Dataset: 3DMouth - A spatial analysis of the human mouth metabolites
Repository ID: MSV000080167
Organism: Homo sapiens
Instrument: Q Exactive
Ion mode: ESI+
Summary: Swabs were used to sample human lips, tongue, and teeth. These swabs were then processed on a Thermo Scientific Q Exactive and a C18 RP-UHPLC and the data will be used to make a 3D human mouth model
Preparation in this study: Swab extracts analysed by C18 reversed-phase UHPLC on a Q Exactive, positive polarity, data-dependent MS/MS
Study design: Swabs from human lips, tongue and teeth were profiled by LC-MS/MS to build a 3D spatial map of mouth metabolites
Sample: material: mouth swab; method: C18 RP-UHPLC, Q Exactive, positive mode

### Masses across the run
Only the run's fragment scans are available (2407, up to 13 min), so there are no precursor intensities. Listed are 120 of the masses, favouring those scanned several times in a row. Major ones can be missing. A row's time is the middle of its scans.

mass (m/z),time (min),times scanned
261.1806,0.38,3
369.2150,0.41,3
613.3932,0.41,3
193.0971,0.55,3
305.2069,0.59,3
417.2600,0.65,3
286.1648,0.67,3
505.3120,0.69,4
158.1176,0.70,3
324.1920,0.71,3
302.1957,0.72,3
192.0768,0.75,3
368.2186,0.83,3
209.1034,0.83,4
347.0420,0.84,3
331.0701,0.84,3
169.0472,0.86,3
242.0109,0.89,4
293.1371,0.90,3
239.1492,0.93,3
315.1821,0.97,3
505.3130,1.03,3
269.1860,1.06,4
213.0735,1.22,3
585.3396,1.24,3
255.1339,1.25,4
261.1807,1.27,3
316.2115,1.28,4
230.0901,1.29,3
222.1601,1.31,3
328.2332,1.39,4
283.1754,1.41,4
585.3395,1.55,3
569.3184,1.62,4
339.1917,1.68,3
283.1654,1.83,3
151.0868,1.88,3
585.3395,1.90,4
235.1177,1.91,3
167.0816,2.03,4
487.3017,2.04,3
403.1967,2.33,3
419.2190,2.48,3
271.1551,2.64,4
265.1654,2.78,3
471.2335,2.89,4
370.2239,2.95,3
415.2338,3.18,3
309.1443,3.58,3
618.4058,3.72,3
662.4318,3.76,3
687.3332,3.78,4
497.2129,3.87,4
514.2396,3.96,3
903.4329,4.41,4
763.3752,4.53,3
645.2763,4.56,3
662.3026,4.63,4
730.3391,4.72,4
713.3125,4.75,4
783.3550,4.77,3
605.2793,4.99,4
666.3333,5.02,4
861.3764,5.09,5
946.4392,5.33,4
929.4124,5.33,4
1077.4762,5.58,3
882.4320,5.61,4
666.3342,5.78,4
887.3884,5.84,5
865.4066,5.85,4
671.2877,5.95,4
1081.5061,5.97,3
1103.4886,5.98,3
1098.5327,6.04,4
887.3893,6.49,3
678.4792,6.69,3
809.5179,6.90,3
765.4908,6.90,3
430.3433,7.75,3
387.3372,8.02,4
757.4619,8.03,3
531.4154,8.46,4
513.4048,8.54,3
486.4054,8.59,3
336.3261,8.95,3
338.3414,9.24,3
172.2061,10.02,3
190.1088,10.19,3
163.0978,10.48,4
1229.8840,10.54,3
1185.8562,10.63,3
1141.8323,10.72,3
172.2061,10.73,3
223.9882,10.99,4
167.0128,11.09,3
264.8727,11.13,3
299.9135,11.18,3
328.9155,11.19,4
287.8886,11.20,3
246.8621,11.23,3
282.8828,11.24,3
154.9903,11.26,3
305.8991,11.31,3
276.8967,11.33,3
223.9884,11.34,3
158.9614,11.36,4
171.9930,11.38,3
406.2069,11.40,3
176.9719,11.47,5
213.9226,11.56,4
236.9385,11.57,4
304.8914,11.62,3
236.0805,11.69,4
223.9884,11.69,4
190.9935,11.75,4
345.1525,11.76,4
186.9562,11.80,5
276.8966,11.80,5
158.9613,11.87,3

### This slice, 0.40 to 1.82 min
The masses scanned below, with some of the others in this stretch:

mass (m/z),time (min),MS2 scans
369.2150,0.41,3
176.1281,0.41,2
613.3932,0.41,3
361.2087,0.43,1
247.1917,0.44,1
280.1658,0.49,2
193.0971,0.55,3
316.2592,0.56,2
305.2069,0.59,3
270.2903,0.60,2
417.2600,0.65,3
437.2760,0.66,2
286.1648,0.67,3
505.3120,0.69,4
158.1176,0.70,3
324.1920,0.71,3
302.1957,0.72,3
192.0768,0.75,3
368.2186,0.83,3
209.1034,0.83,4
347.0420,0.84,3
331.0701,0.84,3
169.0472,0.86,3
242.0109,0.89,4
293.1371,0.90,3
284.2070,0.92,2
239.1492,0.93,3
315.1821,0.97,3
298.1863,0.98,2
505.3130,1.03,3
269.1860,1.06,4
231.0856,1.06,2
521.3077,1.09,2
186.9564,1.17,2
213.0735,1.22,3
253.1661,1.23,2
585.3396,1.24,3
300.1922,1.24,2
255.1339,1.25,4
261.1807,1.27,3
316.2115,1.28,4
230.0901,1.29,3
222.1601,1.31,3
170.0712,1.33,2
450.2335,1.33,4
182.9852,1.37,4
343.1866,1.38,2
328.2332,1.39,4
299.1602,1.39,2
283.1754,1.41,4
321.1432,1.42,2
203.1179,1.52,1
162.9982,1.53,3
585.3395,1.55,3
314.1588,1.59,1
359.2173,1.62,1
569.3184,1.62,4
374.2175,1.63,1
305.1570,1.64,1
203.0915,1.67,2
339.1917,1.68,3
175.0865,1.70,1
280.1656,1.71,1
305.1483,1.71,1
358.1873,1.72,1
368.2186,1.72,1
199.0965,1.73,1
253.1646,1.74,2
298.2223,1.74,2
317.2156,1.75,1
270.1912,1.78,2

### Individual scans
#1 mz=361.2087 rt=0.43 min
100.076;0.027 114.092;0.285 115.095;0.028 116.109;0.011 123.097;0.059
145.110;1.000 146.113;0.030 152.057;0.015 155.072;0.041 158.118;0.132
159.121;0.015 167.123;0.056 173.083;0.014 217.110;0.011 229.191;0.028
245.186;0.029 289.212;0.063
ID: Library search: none. Ranked ion formulas (unconfirmed): C15H29N4O6+, score 0.12.

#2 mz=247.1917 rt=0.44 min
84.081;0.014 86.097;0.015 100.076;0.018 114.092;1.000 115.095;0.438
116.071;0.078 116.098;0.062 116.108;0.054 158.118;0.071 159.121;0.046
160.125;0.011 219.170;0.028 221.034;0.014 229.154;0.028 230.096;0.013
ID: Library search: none. Formula: undetermined.

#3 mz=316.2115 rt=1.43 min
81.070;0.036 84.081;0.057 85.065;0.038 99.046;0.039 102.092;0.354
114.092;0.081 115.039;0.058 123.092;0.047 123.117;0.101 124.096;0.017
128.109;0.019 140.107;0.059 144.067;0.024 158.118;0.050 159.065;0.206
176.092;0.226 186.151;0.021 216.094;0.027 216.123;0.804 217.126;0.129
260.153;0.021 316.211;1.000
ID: Tentatively COC(=O)CCC(=O)OCCN1C(C)(C)CC(O)CC1(C)C (C16H29NO5, [M+H]+). (p = 0.63).
Peak assignments: m/z 81.070 C6H9+ | m/z 84.081 C5H10N+ | m/z 85.065 C5H9O+ | m/z 102.092 C5H12NO+ | m/z 114.092 C6H12NO+ | m/z 115.039 C5H7O3+ | m/z 123.117 C9H15+ | m/z 140.107 C8H14NO+ | m/z 158.118 C8H16NO2+ | m/z 159.065 C7H11O4+ | m/z 176.092 C7H14NO4+ | m/z 216.123 C10H18NO4+ | m/z 316.211 C16H30NO5+ precursor
Chance of each structure for C16H29NO5 [M+H]+: COC(=O)CCC(=O)OCCN1C(C)(C)CC(O)CC1(C)C, p=0.63 | C=C(CC(=O)OC)OOCCN1C(C)(C)CC(O)CC1(C)C, p=0.06 | COC(=O)CCC(=O)OCCN1C(C)(C)CCC(O)C1(C)C, p=0.03 | other, p=0.28

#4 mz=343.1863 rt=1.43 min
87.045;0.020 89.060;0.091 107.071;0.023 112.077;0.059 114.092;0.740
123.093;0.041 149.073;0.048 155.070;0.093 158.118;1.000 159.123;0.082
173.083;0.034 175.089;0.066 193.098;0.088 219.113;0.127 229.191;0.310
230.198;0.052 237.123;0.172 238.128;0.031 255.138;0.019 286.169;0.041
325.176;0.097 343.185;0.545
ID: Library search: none. Ranked ion formulas (unconfirmed): C16H27N2O6+, score 0.89. If right, neutral C16H26N2O6, [M+H]+. Assuming C16H27N2O6+: assigned product ions: 325.176 C16H25N2O5+, 237.123 C12H17N2O3+, 229.191 C12H25N2O2+, 193.098 C10H13N2O2+, 158.118 C8H16NO2+, 114.092 C6H12NO+, 89.060 C4H9O2+.

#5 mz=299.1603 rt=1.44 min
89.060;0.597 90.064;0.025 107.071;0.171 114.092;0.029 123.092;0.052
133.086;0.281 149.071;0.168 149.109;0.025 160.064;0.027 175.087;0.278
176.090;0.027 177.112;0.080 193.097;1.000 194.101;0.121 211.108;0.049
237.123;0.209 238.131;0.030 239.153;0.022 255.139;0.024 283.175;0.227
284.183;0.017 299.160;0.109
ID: Tentative composition C14H23N2O5+. This scan alone may not settle the call. (p = 0.79).
Peak assignments: m/z 89.060 C4H9O2+ | m/z 107.071 C4H11O3+ | m/z 123.092 C7H11N2+ | m/z 133.086 C6H13O3+ | m/z 177.112 C8H17O4+ | m/z 193.097 C10H13N2O2+ | m/z 211.108 C10H15N2O3+ loss of C4H8O2 | m/z 237.123 C12H17N2O3+ loss of C2H6O2 | m/z 299.160 C14H23N2O5+ precursor

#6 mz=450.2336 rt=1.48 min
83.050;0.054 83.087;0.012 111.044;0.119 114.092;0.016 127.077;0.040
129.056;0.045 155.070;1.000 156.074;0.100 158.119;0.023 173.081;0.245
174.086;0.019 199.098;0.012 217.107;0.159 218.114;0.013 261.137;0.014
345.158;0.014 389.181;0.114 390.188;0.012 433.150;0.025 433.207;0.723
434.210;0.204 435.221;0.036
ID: [M+NH4]+ of C20H32O10, probably 1,4,7,14,17,20-hexaoxacyclohexacosane-8,13,21,26-tetrone, O=C1CCCCC(=O)OCCOCCOC(=O)CCCCC(=O)OCCOCCO1. (p = 0.74).
Peak assignments: m/z 83.050 C5H7O+ | m/z 111.044 C6H7O2+ | m/z 127.077 C7H11O2+ | m/z 217.107 C10H17O5+ | m/z 389.181 C18H29O9+ loss of C2H7NO | m/z 433.207 C20H33O10+ loss of NH3
Chance of each structure for C20H32O10 [M+NH4]+: 1,4,7,14,17,20-hexaoxacyclohexacosane-8,13,21,26-tetrone, O=C1CCCCC(=O)OCCOCCOC(=O)CCCCC(=O)OCCOCCO1, p=0.74 | other, p=0.26

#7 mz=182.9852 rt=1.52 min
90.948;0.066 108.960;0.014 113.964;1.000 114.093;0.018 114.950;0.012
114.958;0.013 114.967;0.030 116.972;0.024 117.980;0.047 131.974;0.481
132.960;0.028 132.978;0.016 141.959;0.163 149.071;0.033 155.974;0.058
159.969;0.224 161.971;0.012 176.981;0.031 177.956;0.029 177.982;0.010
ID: Reads as inorganic or metal-containing ion. (p = 0.80)

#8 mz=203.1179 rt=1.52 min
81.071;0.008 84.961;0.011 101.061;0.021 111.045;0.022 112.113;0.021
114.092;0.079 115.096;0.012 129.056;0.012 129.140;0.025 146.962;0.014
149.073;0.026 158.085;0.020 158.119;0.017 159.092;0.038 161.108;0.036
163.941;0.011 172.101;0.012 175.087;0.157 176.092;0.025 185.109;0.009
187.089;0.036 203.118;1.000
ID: Composition C12H15N2O+; not identified further. This scan alone may not settle the call. (p = 0.95).
Peak assignments: m/z 81.071 C6H9+ | m/z 114.092 C6H12NO+ loss of C6H3N | m/z 158.085 C10H10N2+• | m/z 159.092 C10H11N2+ loss of C2H4O | m/z 161.108 C10H13N2+ loss of C2H2O | m/z 175.087 C10H11N2O+ loss of C2H4 | m/z 185.109 C12H13N2+ loss of H2O | m/z 203.118 C12H15N2O+ precursor

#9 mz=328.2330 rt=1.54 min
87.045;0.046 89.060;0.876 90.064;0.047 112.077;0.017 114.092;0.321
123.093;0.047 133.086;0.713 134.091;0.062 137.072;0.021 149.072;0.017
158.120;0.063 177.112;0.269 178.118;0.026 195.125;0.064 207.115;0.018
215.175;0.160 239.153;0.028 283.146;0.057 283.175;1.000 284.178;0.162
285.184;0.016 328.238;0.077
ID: Tentative composition C14H34NO7+. (p = 0.90).
Peak assignments: m/z 87.045 C4H7O2+ | m/z 89.060 C4H9O2+ | m/z 133.086 C6H13O3+ | m/z 177.112 C8H17O4+ | m/z 283.175 C12H27O7+ loss of C2H7N | m/z 328.238 C14H34NO7+ precursor

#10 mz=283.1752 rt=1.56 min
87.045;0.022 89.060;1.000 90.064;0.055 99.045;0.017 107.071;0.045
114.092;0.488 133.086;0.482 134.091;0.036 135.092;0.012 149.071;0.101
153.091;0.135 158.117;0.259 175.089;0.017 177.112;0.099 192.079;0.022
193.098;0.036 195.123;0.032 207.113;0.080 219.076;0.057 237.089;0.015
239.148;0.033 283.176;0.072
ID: Tentatively Hexaethylene glycol, OCCOCCOCCOCCOCCOCCO (C12H26O7, [M+H]+). (p = 0.65).
Peak assignments: m/z 89.060 C4H9O2+ | m/z 107.071 C4H11O3+ | m/z 133.086 C6H13O3+ | m/z 153.091 C9H13O2+ | m/z 177.112 C8H17O4+ | m/z 283.176 C12H27O7+ precursor
Chance of each structure for C12H26O7 [M+H]+: Hexaethylene glycol, OCCOCCOCCOCCOCCOCCO, p=0.65 | other, p=0.35

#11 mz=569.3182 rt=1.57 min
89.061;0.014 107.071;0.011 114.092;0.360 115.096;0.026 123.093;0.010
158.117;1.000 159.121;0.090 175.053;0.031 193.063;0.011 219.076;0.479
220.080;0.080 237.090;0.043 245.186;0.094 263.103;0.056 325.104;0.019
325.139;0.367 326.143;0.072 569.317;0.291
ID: Tentative composition C27H45N4O9+. (p = 0.50).
Peak assignments: m/z 114.092 C6H12NO+ | m/z 158.117 C8H16NO2+ | m/z 219.076 C11H11N2O3+ | m/z 245.186 C12H25N2O3+ | m/z 263.103 C13H15N2O4+ | m/z 325.139 C15H21N2O6+ | m/z 569.317 C27H45N4O9+ precursor

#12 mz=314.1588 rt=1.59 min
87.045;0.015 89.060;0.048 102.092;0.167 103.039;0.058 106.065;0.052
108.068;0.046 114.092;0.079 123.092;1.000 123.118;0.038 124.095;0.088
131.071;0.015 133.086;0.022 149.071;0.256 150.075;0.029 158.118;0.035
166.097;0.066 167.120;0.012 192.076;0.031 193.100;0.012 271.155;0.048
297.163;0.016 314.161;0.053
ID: Tentative composition C15H24NO6+. The call may need more than this one scan. Much of the strong signal is not assigned to this ion.

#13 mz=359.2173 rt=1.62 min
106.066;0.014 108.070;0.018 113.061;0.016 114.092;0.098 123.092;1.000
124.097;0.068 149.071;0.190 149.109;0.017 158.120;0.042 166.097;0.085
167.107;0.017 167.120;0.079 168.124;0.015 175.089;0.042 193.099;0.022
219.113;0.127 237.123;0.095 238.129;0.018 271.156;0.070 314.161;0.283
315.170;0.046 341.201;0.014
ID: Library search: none. Formula: undetermined. Precursor loses C2H7N to 314.161. Small ions: 166.097 C8H12N3O+, 123.092 C7H11N2+.

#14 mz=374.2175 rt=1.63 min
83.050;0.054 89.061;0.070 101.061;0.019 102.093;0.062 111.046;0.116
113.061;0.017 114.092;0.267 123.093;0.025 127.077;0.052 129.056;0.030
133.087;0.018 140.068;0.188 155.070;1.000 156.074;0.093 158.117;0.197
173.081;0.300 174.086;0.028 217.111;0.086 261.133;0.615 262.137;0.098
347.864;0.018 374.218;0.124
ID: Tentative composition C18H32NO7+. The call may need more than this one scan. (p = 0.57).
Peak assignments: m/z 83.050 C5H7O+ | m/z 114.092 C6H12NO+ | m/z 158.117 C8H16NO2+ | m/z 261.133 C12H21O6+ | m/z 374.218 C18H32NO7+ precursor

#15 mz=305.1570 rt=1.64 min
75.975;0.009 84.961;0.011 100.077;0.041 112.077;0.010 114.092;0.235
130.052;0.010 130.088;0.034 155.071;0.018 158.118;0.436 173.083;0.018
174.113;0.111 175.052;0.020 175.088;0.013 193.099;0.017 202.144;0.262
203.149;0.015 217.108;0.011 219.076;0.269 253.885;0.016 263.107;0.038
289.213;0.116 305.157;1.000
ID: Composition C12H26NaO7+; not identified further. This ion alone may not settle the call. Much of the strong signal is not assigned to this ion.

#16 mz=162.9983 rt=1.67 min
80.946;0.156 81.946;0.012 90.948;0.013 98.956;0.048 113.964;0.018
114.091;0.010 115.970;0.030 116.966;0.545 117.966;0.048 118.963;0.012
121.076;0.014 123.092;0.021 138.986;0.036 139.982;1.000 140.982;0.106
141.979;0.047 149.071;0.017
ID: Reads as inorganic or metal-containing ion. (p = 0.80)

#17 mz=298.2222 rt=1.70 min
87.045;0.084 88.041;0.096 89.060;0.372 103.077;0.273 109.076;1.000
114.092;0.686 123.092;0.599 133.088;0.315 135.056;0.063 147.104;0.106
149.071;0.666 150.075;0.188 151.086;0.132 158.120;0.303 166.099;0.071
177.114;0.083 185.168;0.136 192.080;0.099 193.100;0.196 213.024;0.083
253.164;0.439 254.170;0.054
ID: Tentative composition C13H32NO6+. This scan alone may not settle the call. Much of the strong signal is not assigned to this ion.

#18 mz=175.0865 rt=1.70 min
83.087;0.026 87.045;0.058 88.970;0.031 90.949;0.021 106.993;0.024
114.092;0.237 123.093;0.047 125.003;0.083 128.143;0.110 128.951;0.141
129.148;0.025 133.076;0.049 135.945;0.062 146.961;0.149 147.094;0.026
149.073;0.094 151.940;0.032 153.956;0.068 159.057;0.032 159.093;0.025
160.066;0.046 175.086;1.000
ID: Tentative composition C10H11N2O+. The call may need more than this one scan.

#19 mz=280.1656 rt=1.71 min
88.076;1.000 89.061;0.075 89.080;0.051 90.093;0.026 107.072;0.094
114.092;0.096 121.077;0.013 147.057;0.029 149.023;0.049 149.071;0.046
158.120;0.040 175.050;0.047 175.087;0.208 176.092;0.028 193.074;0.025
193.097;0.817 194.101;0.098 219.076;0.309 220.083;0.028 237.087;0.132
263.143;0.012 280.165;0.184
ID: Tentative composition C14H22N3O3+. (p = 0.52).
Peak assignments: m/z 88.076 C4H10NO+ | m/z 114.092 C6H12NO+ | m/z 149.023 C8H5O3+ | m/z 175.087 C10H11N2O+ | m/z 193.097 C10H13N2O2+ loss of C4H9NO | m/z 280.165 C14H22N3O3+ precursor

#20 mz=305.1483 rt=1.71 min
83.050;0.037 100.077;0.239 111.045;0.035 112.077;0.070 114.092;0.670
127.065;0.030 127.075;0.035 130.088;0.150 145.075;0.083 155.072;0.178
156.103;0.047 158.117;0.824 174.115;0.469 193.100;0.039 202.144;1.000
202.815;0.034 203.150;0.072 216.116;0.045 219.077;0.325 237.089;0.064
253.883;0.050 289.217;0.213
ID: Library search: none. Ranked ion formulas (unconfirmed): C16H21N2O4+, score 0.10. Small ions: 112.077 C6H10NO+.

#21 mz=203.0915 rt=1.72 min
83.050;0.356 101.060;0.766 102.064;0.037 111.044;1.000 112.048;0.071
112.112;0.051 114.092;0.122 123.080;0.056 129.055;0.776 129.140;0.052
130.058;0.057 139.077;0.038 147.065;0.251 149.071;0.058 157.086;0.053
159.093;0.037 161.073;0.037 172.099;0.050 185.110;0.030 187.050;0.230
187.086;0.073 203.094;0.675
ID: C9H15O5+; most likely C9H14O5 as [M+H]+. No structure assigned. (p = 0.70).
Peak assignments: m/z 83.050 C5H7O+ | m/z 101.060 C5H9O2+ | m/z 111.044 C6H7O2+ loss of C3H8O3 | m/z 123.080 C8H11O+ loss of CH4O4 | m/z 129.055 C6H9O3+ loss of C3H6O2 | m/z 147.065 C6H11O4+ loss of C3H4O | m/z 157.086 C8H13O3+ loss of CH2O2 | m/z 203.094 C9H15O5+ precursor
Chance of each structure: 6-(2,3-dihydroxypropoxy)-6-oxohexanoic acid, O=C(O)CCCCC(=O)OCC(O)CO as [M+H-H2O]+, p=0.09 | 6-(oxiran-2-ylmethoxy)-6-oxohexanoic acid, O=C(O)CCCCC(=O)OCC1CO1 as [M+H]+, p=0.03 | O=C1CCCCC(=O)OCC(O)CO1 as [M+H]+ (in silico), p=0.03 | other, p=0.85

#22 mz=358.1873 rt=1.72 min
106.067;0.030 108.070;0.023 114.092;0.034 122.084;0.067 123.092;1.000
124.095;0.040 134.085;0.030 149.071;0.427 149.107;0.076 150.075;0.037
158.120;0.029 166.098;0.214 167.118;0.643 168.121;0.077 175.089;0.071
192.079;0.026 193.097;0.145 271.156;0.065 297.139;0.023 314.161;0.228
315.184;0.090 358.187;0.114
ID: C18H24N5O3+; most likely C18H23N5O3 as [M+H]+. No structure assigned. (p = 0.87).
Peak assignments: m/z 123.092 C7H11N2+ | m/z 149.107 C9H13N2+ | m/z 166.098 C8H12N3O+ | m/z 167.118 C9H15N2O+ | m/z 193.097 C10H13N2O2+ | m/z 271.156 C15H19N4O+ loss of C3H5NO2 | m/z 314.161 C16H20N5O2+ loss of C2H4O | m/z 315.184 C17H23N4O2+ loss of HNCO | m/z 358.187 C18H24N5O3+ precursor

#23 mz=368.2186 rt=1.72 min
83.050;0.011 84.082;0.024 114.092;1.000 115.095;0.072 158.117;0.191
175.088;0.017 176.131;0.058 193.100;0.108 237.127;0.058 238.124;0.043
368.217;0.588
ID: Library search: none. Ranked ion formulas (unconfirmed): C18H30N3O5+, score 0.34.

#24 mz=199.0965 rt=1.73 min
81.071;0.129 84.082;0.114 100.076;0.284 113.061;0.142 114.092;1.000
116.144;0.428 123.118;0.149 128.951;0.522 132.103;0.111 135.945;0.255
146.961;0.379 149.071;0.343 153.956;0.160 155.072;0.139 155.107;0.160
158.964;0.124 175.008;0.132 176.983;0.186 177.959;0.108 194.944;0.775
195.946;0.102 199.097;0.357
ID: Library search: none. Formula: undetermined. Precursor loses CO2 to 155.107.

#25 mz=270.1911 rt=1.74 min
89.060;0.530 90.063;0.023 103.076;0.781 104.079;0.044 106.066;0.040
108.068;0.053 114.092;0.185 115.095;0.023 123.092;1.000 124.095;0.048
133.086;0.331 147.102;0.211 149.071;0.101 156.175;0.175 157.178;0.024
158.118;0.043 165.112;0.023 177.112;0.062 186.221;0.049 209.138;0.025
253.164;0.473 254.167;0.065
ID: Composition C11H28NO6+; not identified further. (p = 1.00).
Peak assignments: m/z 89.060 C4H9O2+ | m/z 103.076 C5H11O2+ | m/z 133.086 C6H13O3+ | m/z 147.102 C7H15O3+ | m/z 156.175 C10H22N+ | m/z 158.118 C8H16NO2+ | m/z 177.112 C8H17O4+ | m/z 253.164 C11H25O6+ loss of NH3

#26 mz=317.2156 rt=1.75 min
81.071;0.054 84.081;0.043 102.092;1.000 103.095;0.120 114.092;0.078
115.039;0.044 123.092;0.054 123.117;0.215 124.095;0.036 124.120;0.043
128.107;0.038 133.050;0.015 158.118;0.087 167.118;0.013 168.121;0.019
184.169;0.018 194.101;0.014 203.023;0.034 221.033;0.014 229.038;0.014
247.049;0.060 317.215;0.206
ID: Tentative composition C16H30NO5+. The selected precursor is its M+1 isotope peak. (p = 0.71)

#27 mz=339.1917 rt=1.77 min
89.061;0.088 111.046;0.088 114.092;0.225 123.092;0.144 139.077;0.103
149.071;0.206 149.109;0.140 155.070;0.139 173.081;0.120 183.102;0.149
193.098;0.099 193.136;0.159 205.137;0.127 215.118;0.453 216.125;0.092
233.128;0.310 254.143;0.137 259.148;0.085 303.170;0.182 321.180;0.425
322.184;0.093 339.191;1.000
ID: C17H27N2O5+; most likely C17H26N2O5 as [M+H]+. No structure assigned. This scan alone may not settle the call. (p = 0.75).
Peak assignments: m/z 114.092 C6H12NO+ | m/z 123.092 C7H11N2+ | m/z 183.102 C10H15O3+ | m/z 193.098 C10H13N2O2+ | m/z 216.125 C10H18NO4+ | m/z 233.128 C13H17N2O2+ | m/z 254.143 C16H18N2O+• | m/z 303.170 C17H23N2O3+ loss of 2 H2O | m/z 321.180 C17H25N2O4+ loss of H2O | m/z 339.191 C17H27N2O5+ precursor

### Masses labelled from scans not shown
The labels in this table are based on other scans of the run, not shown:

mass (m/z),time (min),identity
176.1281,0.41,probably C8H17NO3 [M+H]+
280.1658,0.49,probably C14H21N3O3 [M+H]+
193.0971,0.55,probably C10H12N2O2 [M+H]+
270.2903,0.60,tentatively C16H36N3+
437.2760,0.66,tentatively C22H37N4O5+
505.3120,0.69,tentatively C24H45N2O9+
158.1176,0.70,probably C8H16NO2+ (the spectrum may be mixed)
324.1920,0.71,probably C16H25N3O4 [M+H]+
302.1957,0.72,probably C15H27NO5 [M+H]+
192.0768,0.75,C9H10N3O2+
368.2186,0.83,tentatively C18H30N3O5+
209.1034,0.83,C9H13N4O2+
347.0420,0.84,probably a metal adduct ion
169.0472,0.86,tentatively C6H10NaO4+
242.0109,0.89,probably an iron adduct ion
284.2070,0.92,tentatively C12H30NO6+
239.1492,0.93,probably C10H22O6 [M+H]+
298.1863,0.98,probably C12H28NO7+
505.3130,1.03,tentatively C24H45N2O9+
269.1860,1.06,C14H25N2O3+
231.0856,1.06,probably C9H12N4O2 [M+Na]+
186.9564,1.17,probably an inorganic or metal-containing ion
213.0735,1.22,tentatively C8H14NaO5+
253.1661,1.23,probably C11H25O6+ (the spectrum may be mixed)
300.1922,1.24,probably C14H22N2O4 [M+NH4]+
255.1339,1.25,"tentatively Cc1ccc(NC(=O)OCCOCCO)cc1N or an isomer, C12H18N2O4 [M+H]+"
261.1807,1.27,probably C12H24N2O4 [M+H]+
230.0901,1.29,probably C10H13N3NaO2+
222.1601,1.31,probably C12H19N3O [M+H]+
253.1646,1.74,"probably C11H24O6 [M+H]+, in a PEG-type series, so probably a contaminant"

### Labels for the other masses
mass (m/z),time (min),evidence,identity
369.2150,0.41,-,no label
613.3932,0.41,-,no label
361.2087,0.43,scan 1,no label
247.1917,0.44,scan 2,no label
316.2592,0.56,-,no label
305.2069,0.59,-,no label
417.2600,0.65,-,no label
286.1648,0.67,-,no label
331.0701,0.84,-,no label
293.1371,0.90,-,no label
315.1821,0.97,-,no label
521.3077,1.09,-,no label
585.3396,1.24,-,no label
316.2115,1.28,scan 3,"tentatively COC(=O)CCC(=O)OCCN1C(C)(C)CC(O)CC1(C)C, C16H29NO5 [M+H]+, usually a lab contaminant"
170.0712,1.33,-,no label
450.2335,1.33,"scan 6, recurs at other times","likely 1,4,7,14,17,20-hexaoxacyclohexacosane-8,13,21,26-tetrone, C20H32O10 [M+NH4]+, usually a lab contaminant (perhaps background, or a peak's tail)"
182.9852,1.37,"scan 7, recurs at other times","probably an inorganic or metal-containing ion (perhaps background, or a peak's tail)"
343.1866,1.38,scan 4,no label
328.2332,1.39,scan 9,tentatively C14H34NO7+
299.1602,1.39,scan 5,tentatively C14H23N2O5+
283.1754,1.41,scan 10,"tentatively Hexaethylene glycol, C12H26O7 [M+H]+, usually a lab contaminant"
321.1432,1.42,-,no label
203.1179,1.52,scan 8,probably C12H15N2O+
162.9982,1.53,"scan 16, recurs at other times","probably an inorganic or metal-containing ion (perhaps background, or a peak's tail)"
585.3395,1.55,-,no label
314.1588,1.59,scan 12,tentatively C15H24NO6+ (the spectrum may be mixed)
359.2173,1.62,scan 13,no label
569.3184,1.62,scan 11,tentatively C27H45N4O9+
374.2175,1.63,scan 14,tentatively C18H32NO7+
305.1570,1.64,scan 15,probably C12H26NaO7+ (the spectrum may be mixed)
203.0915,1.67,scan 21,probably C9H14O5 [M+H]+
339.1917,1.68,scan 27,probably C17H26N2O5 [M+H]+
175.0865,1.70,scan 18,tentatively C10H11N2O+
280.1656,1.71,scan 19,tentatively C14H22N3O3+
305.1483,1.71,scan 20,no label
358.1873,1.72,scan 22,probably C18H23N5O3 [M+H]+
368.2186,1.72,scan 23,no label
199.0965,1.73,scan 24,no label
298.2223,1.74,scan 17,"tentatively C13H32NO6+ (the spectrum may be mixed), in a PEG-type series, so probably a contaminant"
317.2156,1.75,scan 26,perhaps an isotope peak of C16H30NO5+
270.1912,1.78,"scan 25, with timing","probably [M+NH4]+ of the molecule that gives 253.1646 (C11H24O6), in a PEG-type series, so probably a contaminant"

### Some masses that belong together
- At 1.74 min, 2 masses probably come from one molecule, C11H24O6, in a PEG-type series, so probably a contaminant: 253.1646 [M+H]+ and 270.1912 [M+NH4]+.